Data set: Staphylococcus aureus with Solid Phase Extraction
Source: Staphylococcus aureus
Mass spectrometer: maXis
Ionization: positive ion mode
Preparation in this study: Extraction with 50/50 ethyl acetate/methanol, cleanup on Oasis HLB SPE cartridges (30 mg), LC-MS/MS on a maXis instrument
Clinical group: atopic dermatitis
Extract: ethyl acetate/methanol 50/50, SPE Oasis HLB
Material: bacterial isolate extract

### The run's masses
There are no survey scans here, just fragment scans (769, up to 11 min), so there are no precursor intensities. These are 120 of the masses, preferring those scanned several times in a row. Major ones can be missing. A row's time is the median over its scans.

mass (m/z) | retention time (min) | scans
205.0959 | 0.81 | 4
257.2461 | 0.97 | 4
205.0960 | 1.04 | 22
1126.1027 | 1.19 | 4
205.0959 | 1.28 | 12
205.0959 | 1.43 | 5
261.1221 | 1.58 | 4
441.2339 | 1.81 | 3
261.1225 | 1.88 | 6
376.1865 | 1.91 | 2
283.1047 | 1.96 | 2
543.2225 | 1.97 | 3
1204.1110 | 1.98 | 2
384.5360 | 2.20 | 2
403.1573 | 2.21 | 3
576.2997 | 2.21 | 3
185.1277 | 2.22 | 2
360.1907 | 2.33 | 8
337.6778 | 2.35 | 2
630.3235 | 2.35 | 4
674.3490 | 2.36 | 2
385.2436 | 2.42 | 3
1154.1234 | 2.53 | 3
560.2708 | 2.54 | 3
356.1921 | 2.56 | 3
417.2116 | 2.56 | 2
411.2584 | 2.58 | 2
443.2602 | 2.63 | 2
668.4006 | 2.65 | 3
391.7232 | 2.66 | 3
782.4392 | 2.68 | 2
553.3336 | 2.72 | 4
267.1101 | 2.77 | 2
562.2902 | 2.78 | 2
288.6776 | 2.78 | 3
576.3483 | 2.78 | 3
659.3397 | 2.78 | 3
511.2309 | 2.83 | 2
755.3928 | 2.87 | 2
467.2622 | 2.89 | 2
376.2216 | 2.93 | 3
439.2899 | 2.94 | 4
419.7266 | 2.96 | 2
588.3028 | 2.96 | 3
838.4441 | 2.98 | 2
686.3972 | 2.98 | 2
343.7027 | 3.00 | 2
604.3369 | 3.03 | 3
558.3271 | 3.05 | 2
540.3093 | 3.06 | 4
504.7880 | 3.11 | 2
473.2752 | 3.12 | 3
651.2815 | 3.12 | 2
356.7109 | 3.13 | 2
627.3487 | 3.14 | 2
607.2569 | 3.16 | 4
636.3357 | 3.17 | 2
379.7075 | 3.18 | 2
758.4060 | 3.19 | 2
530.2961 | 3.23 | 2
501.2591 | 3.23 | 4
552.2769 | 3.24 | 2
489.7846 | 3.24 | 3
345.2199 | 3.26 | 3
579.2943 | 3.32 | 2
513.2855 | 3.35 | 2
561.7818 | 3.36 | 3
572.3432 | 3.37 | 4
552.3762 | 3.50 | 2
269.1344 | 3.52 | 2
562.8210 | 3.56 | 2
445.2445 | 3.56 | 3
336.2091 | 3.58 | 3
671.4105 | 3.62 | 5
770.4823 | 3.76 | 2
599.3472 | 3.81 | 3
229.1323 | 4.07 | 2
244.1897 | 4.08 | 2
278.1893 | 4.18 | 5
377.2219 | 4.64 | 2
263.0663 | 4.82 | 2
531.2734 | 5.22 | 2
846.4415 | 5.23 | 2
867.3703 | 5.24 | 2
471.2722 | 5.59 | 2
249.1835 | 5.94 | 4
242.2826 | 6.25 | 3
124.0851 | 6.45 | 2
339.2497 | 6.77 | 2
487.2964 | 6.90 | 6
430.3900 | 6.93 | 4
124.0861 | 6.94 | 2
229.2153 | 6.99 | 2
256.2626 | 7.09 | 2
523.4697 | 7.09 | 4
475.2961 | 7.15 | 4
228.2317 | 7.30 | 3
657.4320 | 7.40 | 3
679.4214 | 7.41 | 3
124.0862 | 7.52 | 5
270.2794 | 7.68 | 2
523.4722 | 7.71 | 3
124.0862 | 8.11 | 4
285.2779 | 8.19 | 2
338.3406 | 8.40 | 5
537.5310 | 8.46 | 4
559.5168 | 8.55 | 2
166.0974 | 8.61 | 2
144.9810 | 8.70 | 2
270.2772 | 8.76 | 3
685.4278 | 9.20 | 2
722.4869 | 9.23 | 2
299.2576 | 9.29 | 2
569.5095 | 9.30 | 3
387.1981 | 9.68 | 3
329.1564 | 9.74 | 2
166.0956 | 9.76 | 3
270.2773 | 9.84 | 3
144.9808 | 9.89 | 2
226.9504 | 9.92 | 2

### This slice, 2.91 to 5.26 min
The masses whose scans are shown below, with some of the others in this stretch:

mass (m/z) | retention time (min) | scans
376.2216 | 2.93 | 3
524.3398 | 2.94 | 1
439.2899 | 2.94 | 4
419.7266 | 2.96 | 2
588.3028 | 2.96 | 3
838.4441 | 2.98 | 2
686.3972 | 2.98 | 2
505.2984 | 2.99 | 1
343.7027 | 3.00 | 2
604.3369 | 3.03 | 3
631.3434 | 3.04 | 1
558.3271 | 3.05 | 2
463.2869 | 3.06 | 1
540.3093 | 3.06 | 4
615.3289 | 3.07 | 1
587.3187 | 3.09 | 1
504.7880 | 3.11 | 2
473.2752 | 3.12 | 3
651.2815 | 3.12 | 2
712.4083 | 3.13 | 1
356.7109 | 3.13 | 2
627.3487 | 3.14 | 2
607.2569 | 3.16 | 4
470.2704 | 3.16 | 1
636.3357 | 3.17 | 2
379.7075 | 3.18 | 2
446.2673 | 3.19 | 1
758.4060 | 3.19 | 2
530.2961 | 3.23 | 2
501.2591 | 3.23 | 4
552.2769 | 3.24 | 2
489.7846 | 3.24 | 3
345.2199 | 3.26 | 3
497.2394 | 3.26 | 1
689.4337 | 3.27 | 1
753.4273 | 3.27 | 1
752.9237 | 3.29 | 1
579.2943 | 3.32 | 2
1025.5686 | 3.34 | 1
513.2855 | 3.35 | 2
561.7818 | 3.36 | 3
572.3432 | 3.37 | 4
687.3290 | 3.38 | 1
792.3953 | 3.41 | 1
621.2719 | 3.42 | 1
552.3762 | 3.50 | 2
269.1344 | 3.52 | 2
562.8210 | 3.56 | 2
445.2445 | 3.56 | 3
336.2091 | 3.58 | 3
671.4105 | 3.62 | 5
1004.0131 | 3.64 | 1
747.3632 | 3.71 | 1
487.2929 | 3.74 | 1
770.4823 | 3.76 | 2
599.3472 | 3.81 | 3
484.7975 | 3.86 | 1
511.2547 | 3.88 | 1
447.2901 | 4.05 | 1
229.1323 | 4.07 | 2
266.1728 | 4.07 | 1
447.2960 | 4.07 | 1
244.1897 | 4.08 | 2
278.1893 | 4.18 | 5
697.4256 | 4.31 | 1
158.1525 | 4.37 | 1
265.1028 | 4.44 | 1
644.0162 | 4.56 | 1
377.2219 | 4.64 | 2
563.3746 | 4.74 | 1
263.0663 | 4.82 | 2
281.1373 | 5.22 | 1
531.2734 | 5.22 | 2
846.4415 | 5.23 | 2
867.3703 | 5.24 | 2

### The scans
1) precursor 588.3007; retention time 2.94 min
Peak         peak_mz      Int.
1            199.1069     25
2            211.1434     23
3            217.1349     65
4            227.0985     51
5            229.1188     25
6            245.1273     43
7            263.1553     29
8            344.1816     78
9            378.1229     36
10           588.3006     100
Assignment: Ion C29H42N5O8+, likely [M+H]+ of C29H41N5O8; structure open. This scan alone may not settle the call. Confidence 0.85.
Annotated peaks: m/z 588.3006 precursor; m/z 263.1553 C18H19N2+; m/z 245.1273 C14H17N2O2+; m/z 227.0985 C5H15N4O6+; m/z 217.1349 C13H17N2O+; m/z 211.1434 C11H19N2O2+; m/z 199.1069 C9H15N2O3+

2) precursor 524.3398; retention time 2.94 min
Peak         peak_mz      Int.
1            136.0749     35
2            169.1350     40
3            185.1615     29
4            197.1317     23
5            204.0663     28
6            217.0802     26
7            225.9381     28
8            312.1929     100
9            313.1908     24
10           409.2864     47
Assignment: Best ion formula, uncertain: C26H46N5O6+. This scan alone may not settle the call. Confidence 0.76.
Annotated peaks: m/z 312.1929 C15H26N3O4+; m/z 217.0802 C8H13N2O5+; m/z 204.0663 C11H10NO3+; m/z 197.1317 C15H17+; m/z 136.0749 C8H10NO+
Candidates for C26H45N5O6 [M+H]+, with the chance of each: 0.13 CC(C)CC(NC(=O)C(N)C(C)C)C(=O)N1CCCC1C(=O)NC(C(=O)N1CCCC1C(=O)O)C(C)C; 0.04 CC(C)CC(NC(=O)C(NC(=O)C1CCCN1C(=O)C(N)C(C)C)C(C)C)C(=O)N1CCCC1C(=O)O; 0.04 CCC(C)C(N)C(=O)NC(C(=O)N1CCCC1C(=O)NC(C(=O)N1CCCC1C(=O)O)C(C)C)C(C)C (in silico); 0.79 none of these

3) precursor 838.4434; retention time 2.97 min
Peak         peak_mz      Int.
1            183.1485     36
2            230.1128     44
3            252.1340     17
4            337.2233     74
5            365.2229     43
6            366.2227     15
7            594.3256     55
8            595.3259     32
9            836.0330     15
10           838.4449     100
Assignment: Ion C41H60N9O10+, likely [M+H]+ of C41H59N9O10; structure open. This scan alone may not settle the call. Confidence 0.84.
Annotated peaks: m/z 838.4449 precursor; m/z 252.1340 C12H18N3O3+; m/z 183.1485 C10H19N2O+
Candidates for C41H59N9O10 [M+H]+, with the chance of each: 0.35 CCC(C)C(NC(=O)C1CCCN1C(=O)CNC(=O)C1CCCN1C(=O)C(Cc1ccccc1)NC(=O)C1CCCN1)C(=O)N1CCCC1C(=O)NC(CC(N)=O)C(=O)O; 0.03 CC(C)CC(NC(=O)C1CCCN1C(=O)CNC(=O)C1CCCN1C(=O)C(Cc1ccccc1)NC(=O)C1CCCN1)C(=O)N1CCCC1C(=O)NC(CC(N)=O)C(=O)O (in silico); 0.62 none of these

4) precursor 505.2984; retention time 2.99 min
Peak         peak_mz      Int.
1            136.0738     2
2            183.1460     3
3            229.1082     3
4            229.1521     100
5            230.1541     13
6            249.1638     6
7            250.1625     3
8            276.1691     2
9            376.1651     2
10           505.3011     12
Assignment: Tentatively CCC(C)C(NC(=O)C1CCCN1C(=O)C(NC(=O)C(N)Cc1ccc(O)cc1)C(C)CC)C(=O)O or a related isomer (C26H40N4O6, [M+H]+). Confidence 0.53.
Annotated peaks: m/z 505.3011 precursor; m/z 249.1638 C19H21+; m/z 229.1521 C11H21N2O3+
Candidates for C26H40N4O6 [M+H]+, with the chance of each: 0.38 CCC(C)C(NC(=O)C1CCCN1C(=O)C(NC(=O)C(N)Cc1ccc(O)cc1)C(C)CC)C(=O)O; 0.03 CCC(C)C(NC(=O)C1CCCN1C(=O)C(CC(C)C)NC(=O)C(N)Cc1ccc(O)cc1)C(=O)O (in silico); 0.03 CCC(C)C(NC(=O)C(N)Cc1ccc(O)cc1)C(=O)N1CCCC1C(=O)NC(CC(C)C)C(=O)O (in silico); 0.56 none of these

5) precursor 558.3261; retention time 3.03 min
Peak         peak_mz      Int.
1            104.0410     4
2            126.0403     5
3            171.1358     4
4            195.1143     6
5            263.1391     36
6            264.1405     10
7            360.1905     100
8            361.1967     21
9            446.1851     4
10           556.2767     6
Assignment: Tentatively CC(C)C(N)C(=O)NC(C(=O)N1CCCC1C(=O)N1CCCC1C(=O)NC(Cc1ccccc1)C(=O)O)C(C)C or a related isomer (C29H43N5O6, [M+H]+). Confidence 0.62. Class: Polypeptides. This scan alone may not settle the call.
Annotated peaks: m/z 195.1143 C15H15+

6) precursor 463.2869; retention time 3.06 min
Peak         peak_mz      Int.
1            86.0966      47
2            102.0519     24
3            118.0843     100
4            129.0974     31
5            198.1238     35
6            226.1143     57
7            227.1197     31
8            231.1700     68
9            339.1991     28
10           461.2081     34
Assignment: Small ions: 118.0843 C5H12NO2+, 86.0966 C5H12N+. Commonly read as 86.0966 (leucine or isoleucine immonium), though other structures fit.

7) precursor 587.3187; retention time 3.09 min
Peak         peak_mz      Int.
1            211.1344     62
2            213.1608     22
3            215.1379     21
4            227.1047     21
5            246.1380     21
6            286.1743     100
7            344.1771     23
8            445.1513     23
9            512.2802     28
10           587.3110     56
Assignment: Ion C29H43N6O7+, likely [M+H]+ of C29H42N6O7; structure open. Confidence 0.89. Class: Polypeptides. This scan alone may not settle the call.
Annotated peaks: m/z 587.3110 precursor; m/z 512.2802 C27H38N5O5+ (C2H5NO2 lost); m/z 344.1771 C15H26N3O6+; m/z 286.1743 C13H24N3O4+; m/z 215.1379 C10H19N2O3+
Candidates for C29H42N6O7 [M+H]+, with the chance of each: 0.10 CC(C)CC(NC(=O)C1CCCN1C(=O)C(Cc1ccccc1)NC(=O)C1CCCN1C(=O)CN)C(=O)NCC(=O)O (in silico); 0.05 CCC(C)C(NC(=O)C1CCCN1C(=O)C(Cc1ccccc1)NC(=O)C1CCCN1C(=O)CN)C(=O)NCC(=O)O (in silico); 0.85 none of these

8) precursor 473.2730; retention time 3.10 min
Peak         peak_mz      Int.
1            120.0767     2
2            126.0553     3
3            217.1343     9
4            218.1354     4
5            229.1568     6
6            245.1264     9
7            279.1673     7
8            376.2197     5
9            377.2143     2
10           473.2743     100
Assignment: Ion C25H37N4O5+, likely [M+H]+ of C25H36N4O5; structure open. Confidence 0.93. Class: Polypeptides. This scan alone may not settle the call.
Annotated peaks: m/z 473.2743 precursor; m/z 377.2143 C19H29N4O4+ (C6H8O lost); m/z 376.2197 C20H30N3O4+ (C5H7NO lost); m/z 245.1264 C14H17N2O2+; m/z 229.1568 C16H21O+; m/z 217.1343 C13H17N2O+; m/z 126.0553 C6H8NO2+; m/z 120.0767 C3H10N3O2+

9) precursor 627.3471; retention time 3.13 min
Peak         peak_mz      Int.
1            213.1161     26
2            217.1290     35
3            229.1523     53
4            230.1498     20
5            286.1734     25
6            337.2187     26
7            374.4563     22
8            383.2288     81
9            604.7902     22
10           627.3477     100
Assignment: Ion C32H47N6O7+, likely [M+H]+ of C32H46N6O7; structure open. Confidence 0.75.
Annotated peaks: m/z 627.3477 precursor; m/z 230.1498 C10H20N3O3+; m/z 217.1290 C8H17N4O3+; m/z 213.1161 C5H17N4O5+
Candidates for C32H46N6O7 [M+H]+, with the chance of each: 0.38 Isoleucine, L-prolyl-phenylalanyl-prolylglycyl-prolyl-, CCC(C)C(NC(=O)C1CCCN1C(=O)CNC(=O)C1CCCN1C(=O)C(Cc1ccccc1)NC(=O)C1CCCN1)C(=O)O; 0.62 none of these

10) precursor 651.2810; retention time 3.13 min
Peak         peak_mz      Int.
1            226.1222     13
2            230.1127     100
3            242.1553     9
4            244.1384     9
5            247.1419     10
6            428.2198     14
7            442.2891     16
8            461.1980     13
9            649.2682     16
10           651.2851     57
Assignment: Ranked ion formulas (unconfirmed): C40H40N2NaO5+, score 0.25.

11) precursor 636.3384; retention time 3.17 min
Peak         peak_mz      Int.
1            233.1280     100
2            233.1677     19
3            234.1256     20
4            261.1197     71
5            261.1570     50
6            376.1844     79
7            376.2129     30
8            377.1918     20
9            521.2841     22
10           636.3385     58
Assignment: Ion C34H46N5O7+, likely [M+H]+ of C34H45N5O7; structure open. This scan alone may not settle the call. Confidence 0.93.
Annotated peaks: m/z 636.3385 precursor; m/z 234.1256 C17H16N+; m/z 233.1280 C13H17N2O2+
Candidates for C34H45N5O7 [M+H]+, with the chance of each: 0.05 CC(C)CC(NC(=O)C(N)Cc1ccccc1)C(=O)N1CCCC1C(=O)NC(Cc1ccc(O)cc1)C(=O)N1CCCC1C(=O)O (in silico); 0.05 CCC(C)C(NC(=O)C(N)Cc1ccccc1)C(=O)N1CCCC1C(=O)NC(Cc1ccc(O)cc1)C(=O)N1CCCC1C(=O)O (in silico); 0.90 none of these

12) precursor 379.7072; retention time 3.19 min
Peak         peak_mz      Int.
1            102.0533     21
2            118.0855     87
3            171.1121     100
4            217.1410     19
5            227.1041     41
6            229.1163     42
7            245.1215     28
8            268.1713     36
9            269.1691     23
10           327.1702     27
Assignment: Small ions: 118.0855 C5H12NO2+, 102.0533 C4H8NO2+.

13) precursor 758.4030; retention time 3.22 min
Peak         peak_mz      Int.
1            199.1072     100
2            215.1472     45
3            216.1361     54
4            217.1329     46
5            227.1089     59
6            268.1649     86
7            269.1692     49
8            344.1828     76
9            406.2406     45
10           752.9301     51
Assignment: Ion C37H56N7O10+, likely [M+H]+ of C37H55N7O10; structure open. This scan alone may not settle the call. Confidence 0.81.
Annotated peaks: m/z 268.1649 C13H22N3O3+; m/z 217.1329 C13H17N2O+; m/z 199.1072 C9H15N2O3+
Candidates for C37H55N7O10 [M+H]+, with the chance of each: 0.16 CC(NC(=O)C(N)C(C)C)C(=O)N1CCCC1C(=O)NC(Cc1ccccc1)C(=O)N1CCCC1C(=O)NC(CCC(=O)O)C(=O)NC(C(=O)O)C(C)C (in silico); 0.84 none of these

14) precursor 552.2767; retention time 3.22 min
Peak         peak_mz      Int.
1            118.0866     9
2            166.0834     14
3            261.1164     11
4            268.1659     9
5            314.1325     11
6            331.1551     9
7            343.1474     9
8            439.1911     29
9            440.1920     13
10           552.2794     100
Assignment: Ion C27H39N5NaO6+, likely [M+Na]+ of C27H39N5O6; structure open. This scan alone may not settle the call. Confidence 0.86.
Annotated peaks: m/z 552.2794 precursor; m/z 118.0866 C5H12NO2+
Candidates for C27H39N5O6 [M+Na]+, with the chance of each: 0.39 CCC(C)C(NC(=O)C1CCCN1C(=O)C(Cc1ccccc1)NC(=O)C1CCCN1C(=O)CN)C(=O)O; 0.09 CC(C)CC(NC(=O)C1CCCN1C(=O)C(Cc1ccccc1)NC(=O)C1CCCN1C(=O)CN)C(=O)O; 0.52 none of these

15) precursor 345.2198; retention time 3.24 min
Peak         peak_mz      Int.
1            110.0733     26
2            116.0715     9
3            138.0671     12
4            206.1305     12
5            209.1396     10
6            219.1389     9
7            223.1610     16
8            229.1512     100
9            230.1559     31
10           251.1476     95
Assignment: Small ions: 116.0715 C5H10NO2+. Ranked ion formulas (unconfirmed): C17H33N2O3S+, score 0.18.

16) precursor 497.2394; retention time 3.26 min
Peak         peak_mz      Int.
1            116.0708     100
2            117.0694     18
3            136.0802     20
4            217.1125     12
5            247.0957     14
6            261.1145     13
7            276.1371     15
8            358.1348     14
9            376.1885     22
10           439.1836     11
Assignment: Small ions: 116.0708 C5H10NO2+.

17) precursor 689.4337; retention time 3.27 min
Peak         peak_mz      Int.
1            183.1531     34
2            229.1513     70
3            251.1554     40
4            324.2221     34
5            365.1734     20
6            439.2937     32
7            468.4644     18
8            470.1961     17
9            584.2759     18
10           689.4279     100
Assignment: Ion C34H57N8O7+, likely [M+H]+ of C34H56N8O7; structure open. This scan alone may not settle the call. Confidence 0.90.
Annotated peaks: m/z 689.4279 precursor; m/z 324.2221 C12H30N5O5+
Candidates for C34H56N8O7 [M+H]+, with the chance of each: 0.25 CC(C)CC(NC(=O)C1CCCN1C(=O)C(CC(C)C)NC(=O)C1CCCN1C(=O)C(CC(C)C)NC(=O)C(N)Cc1cnc[nH]1)C(=O)O; 0.75 none of these

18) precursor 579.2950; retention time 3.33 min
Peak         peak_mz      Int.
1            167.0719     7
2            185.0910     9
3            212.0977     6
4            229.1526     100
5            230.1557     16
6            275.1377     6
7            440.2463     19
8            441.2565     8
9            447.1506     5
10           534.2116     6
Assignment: No annotation.

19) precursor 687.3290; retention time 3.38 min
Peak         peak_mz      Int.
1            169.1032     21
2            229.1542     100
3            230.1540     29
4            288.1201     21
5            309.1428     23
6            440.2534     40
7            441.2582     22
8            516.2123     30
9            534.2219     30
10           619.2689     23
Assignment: Losses from the precursor: C5H8 to 619.2689.

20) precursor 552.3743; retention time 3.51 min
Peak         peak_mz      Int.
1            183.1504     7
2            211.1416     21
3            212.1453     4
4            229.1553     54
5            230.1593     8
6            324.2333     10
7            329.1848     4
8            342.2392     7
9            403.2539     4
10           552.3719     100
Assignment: Ion C28H50N5O6+, likely [M+H]+ of C28H49N5O6; structure open. Confidence 0.76.
Annotated peaks: m/z 552.3719 precursor; m/z 324.2333 C15H34NO6+; m/z 183.1504 C10H19N2O+
Candidates for C28H49N5O6 [M+H]+, with the chance of each: 0.15 CC(C)CC(N)C(=O)N1CCCC1C(=O)NC(CC(C)C)C(=O)N1CCCC1C(=O)NC(CC(C)C)C(=O)O; 0.03 CCC(C)C(N)C(=O)N1CCCC1C(=O)NC(C(=O)N1CCCC1C(=O)NC(C(=O)O)C(C)CC)C(C)CC (in silico); 0.82 none of these

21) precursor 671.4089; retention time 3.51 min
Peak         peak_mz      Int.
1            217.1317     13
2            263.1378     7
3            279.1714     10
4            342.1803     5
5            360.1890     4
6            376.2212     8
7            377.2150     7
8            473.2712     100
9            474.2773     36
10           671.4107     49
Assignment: Tentatively CC(C)CC(NC(=O)C(Cc1ccccc1)NC(=O)C1CCCN1C(=O)C1CCCN1C(=O)C(NC(=O)C(N)C(C)C)C(C)C)C(=O)O or a related isomer (C35H54N6O7, [M+H]+). Confidence 0.55. Class: Polypeptides.
Annotated peaks: m/z 671.4107 precursor; m/z 263.1378 C14H19N2O3+; m/z 217.1317 C13H17N2O+

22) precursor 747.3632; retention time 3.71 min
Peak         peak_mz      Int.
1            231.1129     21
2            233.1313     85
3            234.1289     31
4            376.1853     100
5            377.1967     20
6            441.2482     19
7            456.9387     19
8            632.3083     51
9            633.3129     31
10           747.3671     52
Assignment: Ion C39H51N6O9+, likely [M+H]+ of C39H50N6O9; structure open. This scan alone may not settle the call. Confidence 0.79.
Annotated peaks: m/z 747.3671 precursor; m/z 632.3083 C34H42N5O7+ (C5H9NO2 lost); m/z 234.1289 C17H16N+; m/z 233.1313 C18H17+; m/z 231.1129 C13H15N2O2+

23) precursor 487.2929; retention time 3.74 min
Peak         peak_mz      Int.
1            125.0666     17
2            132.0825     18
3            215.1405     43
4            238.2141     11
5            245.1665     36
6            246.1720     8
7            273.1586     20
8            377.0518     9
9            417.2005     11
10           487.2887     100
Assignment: Best ion formula, uncertain: C26H39N4O5+. This scan alone may not settle the call. Confidence 0.72.
Annotated peaks: m/z 487.2887 precursor; m/z 273.1586 C16H21N2O2+; m/z 245.1665 C15H21N2O+; m/z 238.2141 C15H28NO+

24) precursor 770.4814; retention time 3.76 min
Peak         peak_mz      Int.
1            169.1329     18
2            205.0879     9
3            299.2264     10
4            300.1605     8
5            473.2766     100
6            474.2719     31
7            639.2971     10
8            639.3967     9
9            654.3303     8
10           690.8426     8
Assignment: Ion C40H64N7O8+, likely [M+H]+ of C40H63N7O8; structure open. This scan alone may not settle the call. Confidence 0.88.
Annotated peaks: m/z 169.1329 C9H17N2O+
Candidates for C40H63N7O8 [M+H]+, with the chance of each: 0.13 CC(C)CC(NC(=O)C(Cc1ccccc1)NC(=O)C1CCCN1C(=O)C1CCCN1C(=O)C(NC(=O)C(NC(=O)C(N)C(C)C)C(C)C)C(C)C)C(=O)O (in silico); 0.87 none of these

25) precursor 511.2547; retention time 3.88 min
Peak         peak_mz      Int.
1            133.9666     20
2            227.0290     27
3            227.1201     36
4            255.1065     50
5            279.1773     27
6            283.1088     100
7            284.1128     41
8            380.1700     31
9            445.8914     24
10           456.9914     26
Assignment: Ion C27H35N4O6+, likely [M+H]+ of C27H34N4O6; structure open. This scan alone may not settle the call. Confidence 0.90.
Annotated peaks: m/z 283.1088 C16H15N2O3+; m/z 255.1065 C10H15N4O4+; m/z 227.0290 C8H7N2O6+

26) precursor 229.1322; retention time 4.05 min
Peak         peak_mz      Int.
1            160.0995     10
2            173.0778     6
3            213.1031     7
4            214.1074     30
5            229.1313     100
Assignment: Ion C14H17N2O+, likely [M+H]+ of C14H16N2O; structure open. Confidence 0.88.
Annotated peaks: m/z 229.1313 precursor; m/z 213.1031 C13H13N2O+ (CH4 lost)
Candidates for C14H16N2O [M+H]+, with the chance of each: 0.28 7-methoxy-1,2,3,4-tetrahydroacridin-9-amine, COc1ccc2nc3c(c(N)c2c1)CCCC3; 0.72 none of these

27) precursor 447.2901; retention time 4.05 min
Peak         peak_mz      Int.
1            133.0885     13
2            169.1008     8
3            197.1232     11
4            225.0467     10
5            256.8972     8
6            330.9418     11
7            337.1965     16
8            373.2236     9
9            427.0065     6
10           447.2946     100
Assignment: Best ion formula, uncertain: C21H44NaO8+. Another ion of the same compound would help confirm this.

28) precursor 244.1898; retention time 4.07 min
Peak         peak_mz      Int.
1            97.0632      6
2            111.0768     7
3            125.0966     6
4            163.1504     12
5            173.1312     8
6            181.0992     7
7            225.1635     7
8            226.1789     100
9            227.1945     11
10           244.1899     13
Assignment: Ion C13H26NO3+, likely [M+H]+ of C13H25NO3; structure open. Confidence 0.85.
Annotated peaks: m/z 244.1899 precursor; m/z 226.1789 C13H24NO2+ (H2O lost); m/z 173.1312 C13H17+; m/z 125.0966 C8H13O+ (C5H13NO2 lost); m/z 97.0632 C6H9O+ (C7H17NO2 lost)
Candidates for C13H25NO3 [M+H]+, with the chance of each: 0.16 N-Undecanoylglycine, CCCCCCCCCCC(=O)NCC(=O)O; 0.84 none of these

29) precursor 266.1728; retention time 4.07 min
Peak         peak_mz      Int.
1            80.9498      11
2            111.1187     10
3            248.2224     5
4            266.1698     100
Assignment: Appears at about the same time as scan 28, and the two masses fit one molecule, C13H25NO3, as [M+H]+ there and [M+Na]+ here. The ion is then C13H25NNaO3+.

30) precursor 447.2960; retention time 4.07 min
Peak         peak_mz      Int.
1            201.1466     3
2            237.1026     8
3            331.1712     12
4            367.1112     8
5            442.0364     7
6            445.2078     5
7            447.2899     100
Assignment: Best ion formula, uncertain: C21H44NaO8+. Another ion of the same compound would help confirm this.

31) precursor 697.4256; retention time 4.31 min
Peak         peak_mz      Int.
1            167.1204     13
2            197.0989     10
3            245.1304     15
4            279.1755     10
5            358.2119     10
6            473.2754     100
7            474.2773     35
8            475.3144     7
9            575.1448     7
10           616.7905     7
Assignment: Ion C37H57N6O7+, likely [M+H]+ of C37H56N6O7; structure open. Confidence 0.89. Class: Polypeptides. This scan alone may not settle the call.
Annotated peaks: m/z 245.1304 C19H17+

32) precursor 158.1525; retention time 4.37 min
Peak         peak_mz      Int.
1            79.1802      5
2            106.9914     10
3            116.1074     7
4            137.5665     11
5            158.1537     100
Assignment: Best ion formula, uncertain: C9H20NO+. This scan alone may not settle the call.

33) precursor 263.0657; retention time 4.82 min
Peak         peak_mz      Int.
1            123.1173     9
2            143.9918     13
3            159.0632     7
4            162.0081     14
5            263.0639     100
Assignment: Composition C15H12NaO3+; not identified further. Another ion of the same compound would help confirm this.

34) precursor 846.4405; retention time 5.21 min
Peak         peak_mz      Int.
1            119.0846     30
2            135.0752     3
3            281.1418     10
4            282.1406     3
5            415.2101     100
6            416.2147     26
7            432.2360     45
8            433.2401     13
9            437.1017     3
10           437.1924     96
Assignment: Best ion formula, uncertain: C48H64NO12+. Another ion of the same compound would help confirm this. Confidence 0.71.
Annotated peaks: m/z 432.2360 C24H34NO6+; m/z 415.2101 C24H31O6+; m/z 119.0846 C9H11+

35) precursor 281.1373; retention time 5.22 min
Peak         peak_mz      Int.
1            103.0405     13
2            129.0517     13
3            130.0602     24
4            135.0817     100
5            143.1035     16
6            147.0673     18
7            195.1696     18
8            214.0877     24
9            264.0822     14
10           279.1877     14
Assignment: Composition C15H21O5+; not identified further. This scan alone may not settle the call. Some main peaks are unassigned, so the spectrum may be mixed.

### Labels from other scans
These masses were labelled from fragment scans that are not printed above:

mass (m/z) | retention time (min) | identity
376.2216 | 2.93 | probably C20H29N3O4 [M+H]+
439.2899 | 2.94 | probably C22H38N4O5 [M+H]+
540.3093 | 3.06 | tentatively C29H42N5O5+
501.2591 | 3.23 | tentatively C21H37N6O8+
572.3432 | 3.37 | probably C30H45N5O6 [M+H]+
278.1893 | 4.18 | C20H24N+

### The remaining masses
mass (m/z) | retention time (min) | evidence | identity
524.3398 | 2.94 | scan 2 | tentatively C26H46N5O6+
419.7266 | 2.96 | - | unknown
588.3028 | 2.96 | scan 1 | probably C29H41N5O8 [M+H]+
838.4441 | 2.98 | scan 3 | probably C41H59N9O10 [M+H]+
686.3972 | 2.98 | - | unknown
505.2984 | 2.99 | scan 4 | tentatively CCC(C)C(NC(=O)C1CCCN1C(=O)C(NC(=O)C(N)Cc1ccc(O)cc1)C(C)CC)C(=O)O or an isomer, C26H40N4O6 [M+H]+
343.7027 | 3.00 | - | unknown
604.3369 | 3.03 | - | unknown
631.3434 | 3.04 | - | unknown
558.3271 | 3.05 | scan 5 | tentatively CC(C)C(N)C(=O)NC(C(=O)N1CCCC1C(=O)N1CCCC1C(=O)NC(Cc1ccccc1)C(=O)O)C(C)C or an isomer, C29H43N5O6 [M+H]+
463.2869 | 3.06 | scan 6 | unknown
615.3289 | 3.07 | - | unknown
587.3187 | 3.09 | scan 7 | probably C29H42N6O7 [M+H]+
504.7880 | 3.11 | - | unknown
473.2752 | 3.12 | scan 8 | probably C25H36N4O5 [M+H]+
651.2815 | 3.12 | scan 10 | unknown
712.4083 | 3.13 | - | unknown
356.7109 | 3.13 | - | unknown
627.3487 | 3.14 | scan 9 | probably C32H46N6O7 [M+H]+
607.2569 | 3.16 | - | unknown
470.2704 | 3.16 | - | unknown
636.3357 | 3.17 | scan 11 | probably C34H45N5O7 [M+H]+
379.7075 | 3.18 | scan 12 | unknown
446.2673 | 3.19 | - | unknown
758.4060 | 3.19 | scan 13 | probably C37H55N7O10 [M+H]+
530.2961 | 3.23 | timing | probably [M+H]+ of the molecule that gives 552.2769 (C27H39N5O6)
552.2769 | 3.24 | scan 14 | probably C27H39N5O6 [M+Na]+
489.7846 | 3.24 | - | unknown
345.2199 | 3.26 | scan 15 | unknown
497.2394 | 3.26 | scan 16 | unknown
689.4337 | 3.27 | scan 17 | probably C34H56N8O7 [M+H]+
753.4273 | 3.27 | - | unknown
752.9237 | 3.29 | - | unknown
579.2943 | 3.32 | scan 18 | unknown
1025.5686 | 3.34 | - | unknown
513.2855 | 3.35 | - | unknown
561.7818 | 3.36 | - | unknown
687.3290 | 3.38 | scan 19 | unknown
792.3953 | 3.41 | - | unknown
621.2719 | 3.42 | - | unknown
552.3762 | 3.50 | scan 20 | probably C28H49N5O6 [M+H]+
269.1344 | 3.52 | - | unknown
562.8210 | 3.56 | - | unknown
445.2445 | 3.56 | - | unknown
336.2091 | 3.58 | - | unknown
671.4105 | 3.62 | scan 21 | tentatively CC(C)CC(NC(=O)C(Cc1ccccc1)NC(=O)C1CCCN1C(=O)C1CCCN1C(=O)C(NC(=O)C(N)C(C)C)C(C)C)C(=O)O or an isomer, C35H54N6O7 [M+H]+
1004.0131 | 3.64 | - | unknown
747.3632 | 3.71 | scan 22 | probably C39H50N6O9 [M+H]+
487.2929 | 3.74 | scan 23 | tentatively C26H39N4O5+
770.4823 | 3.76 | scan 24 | probably C40H63N7O8 [M+H]+
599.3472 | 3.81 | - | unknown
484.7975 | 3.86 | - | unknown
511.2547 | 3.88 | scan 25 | probably C27H34N4O6 [M+H]+
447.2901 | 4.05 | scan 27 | tentatively C21H44NaO8+
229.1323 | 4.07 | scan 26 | probably C14H16N2O [M+H]+
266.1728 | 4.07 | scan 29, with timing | probably [M+Na]+ of the molecule that gives 244.1897 (C13H25NO3)
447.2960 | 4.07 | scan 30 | tentatively C21H44NaO8+
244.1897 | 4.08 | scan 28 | probably C13H25NO3 [M+H]+
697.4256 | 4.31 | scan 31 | probably C37H56N6O7 [M+H]+
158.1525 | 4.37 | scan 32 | tentatively C9H20NO+
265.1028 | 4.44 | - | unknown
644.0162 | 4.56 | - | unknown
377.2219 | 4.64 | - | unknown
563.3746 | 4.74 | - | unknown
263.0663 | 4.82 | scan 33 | probably C15H12NaO3+
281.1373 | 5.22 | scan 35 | probably C15H21O5+ (the spectrum may be mixed)
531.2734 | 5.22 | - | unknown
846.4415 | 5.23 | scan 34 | tentatively C48H64NO12+
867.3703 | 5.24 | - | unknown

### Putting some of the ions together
- At 3.24 min, 2 masses probably come from one molecule, C27H39N5O6: 552.2769 [M+Na]+ and 530.2961 [M+H]+.
- At 4.08 min, 2 masses probably come from one molecule, C13H25NO3: 244.1897 [M+H]+ and 266.1728 [M+Na]+.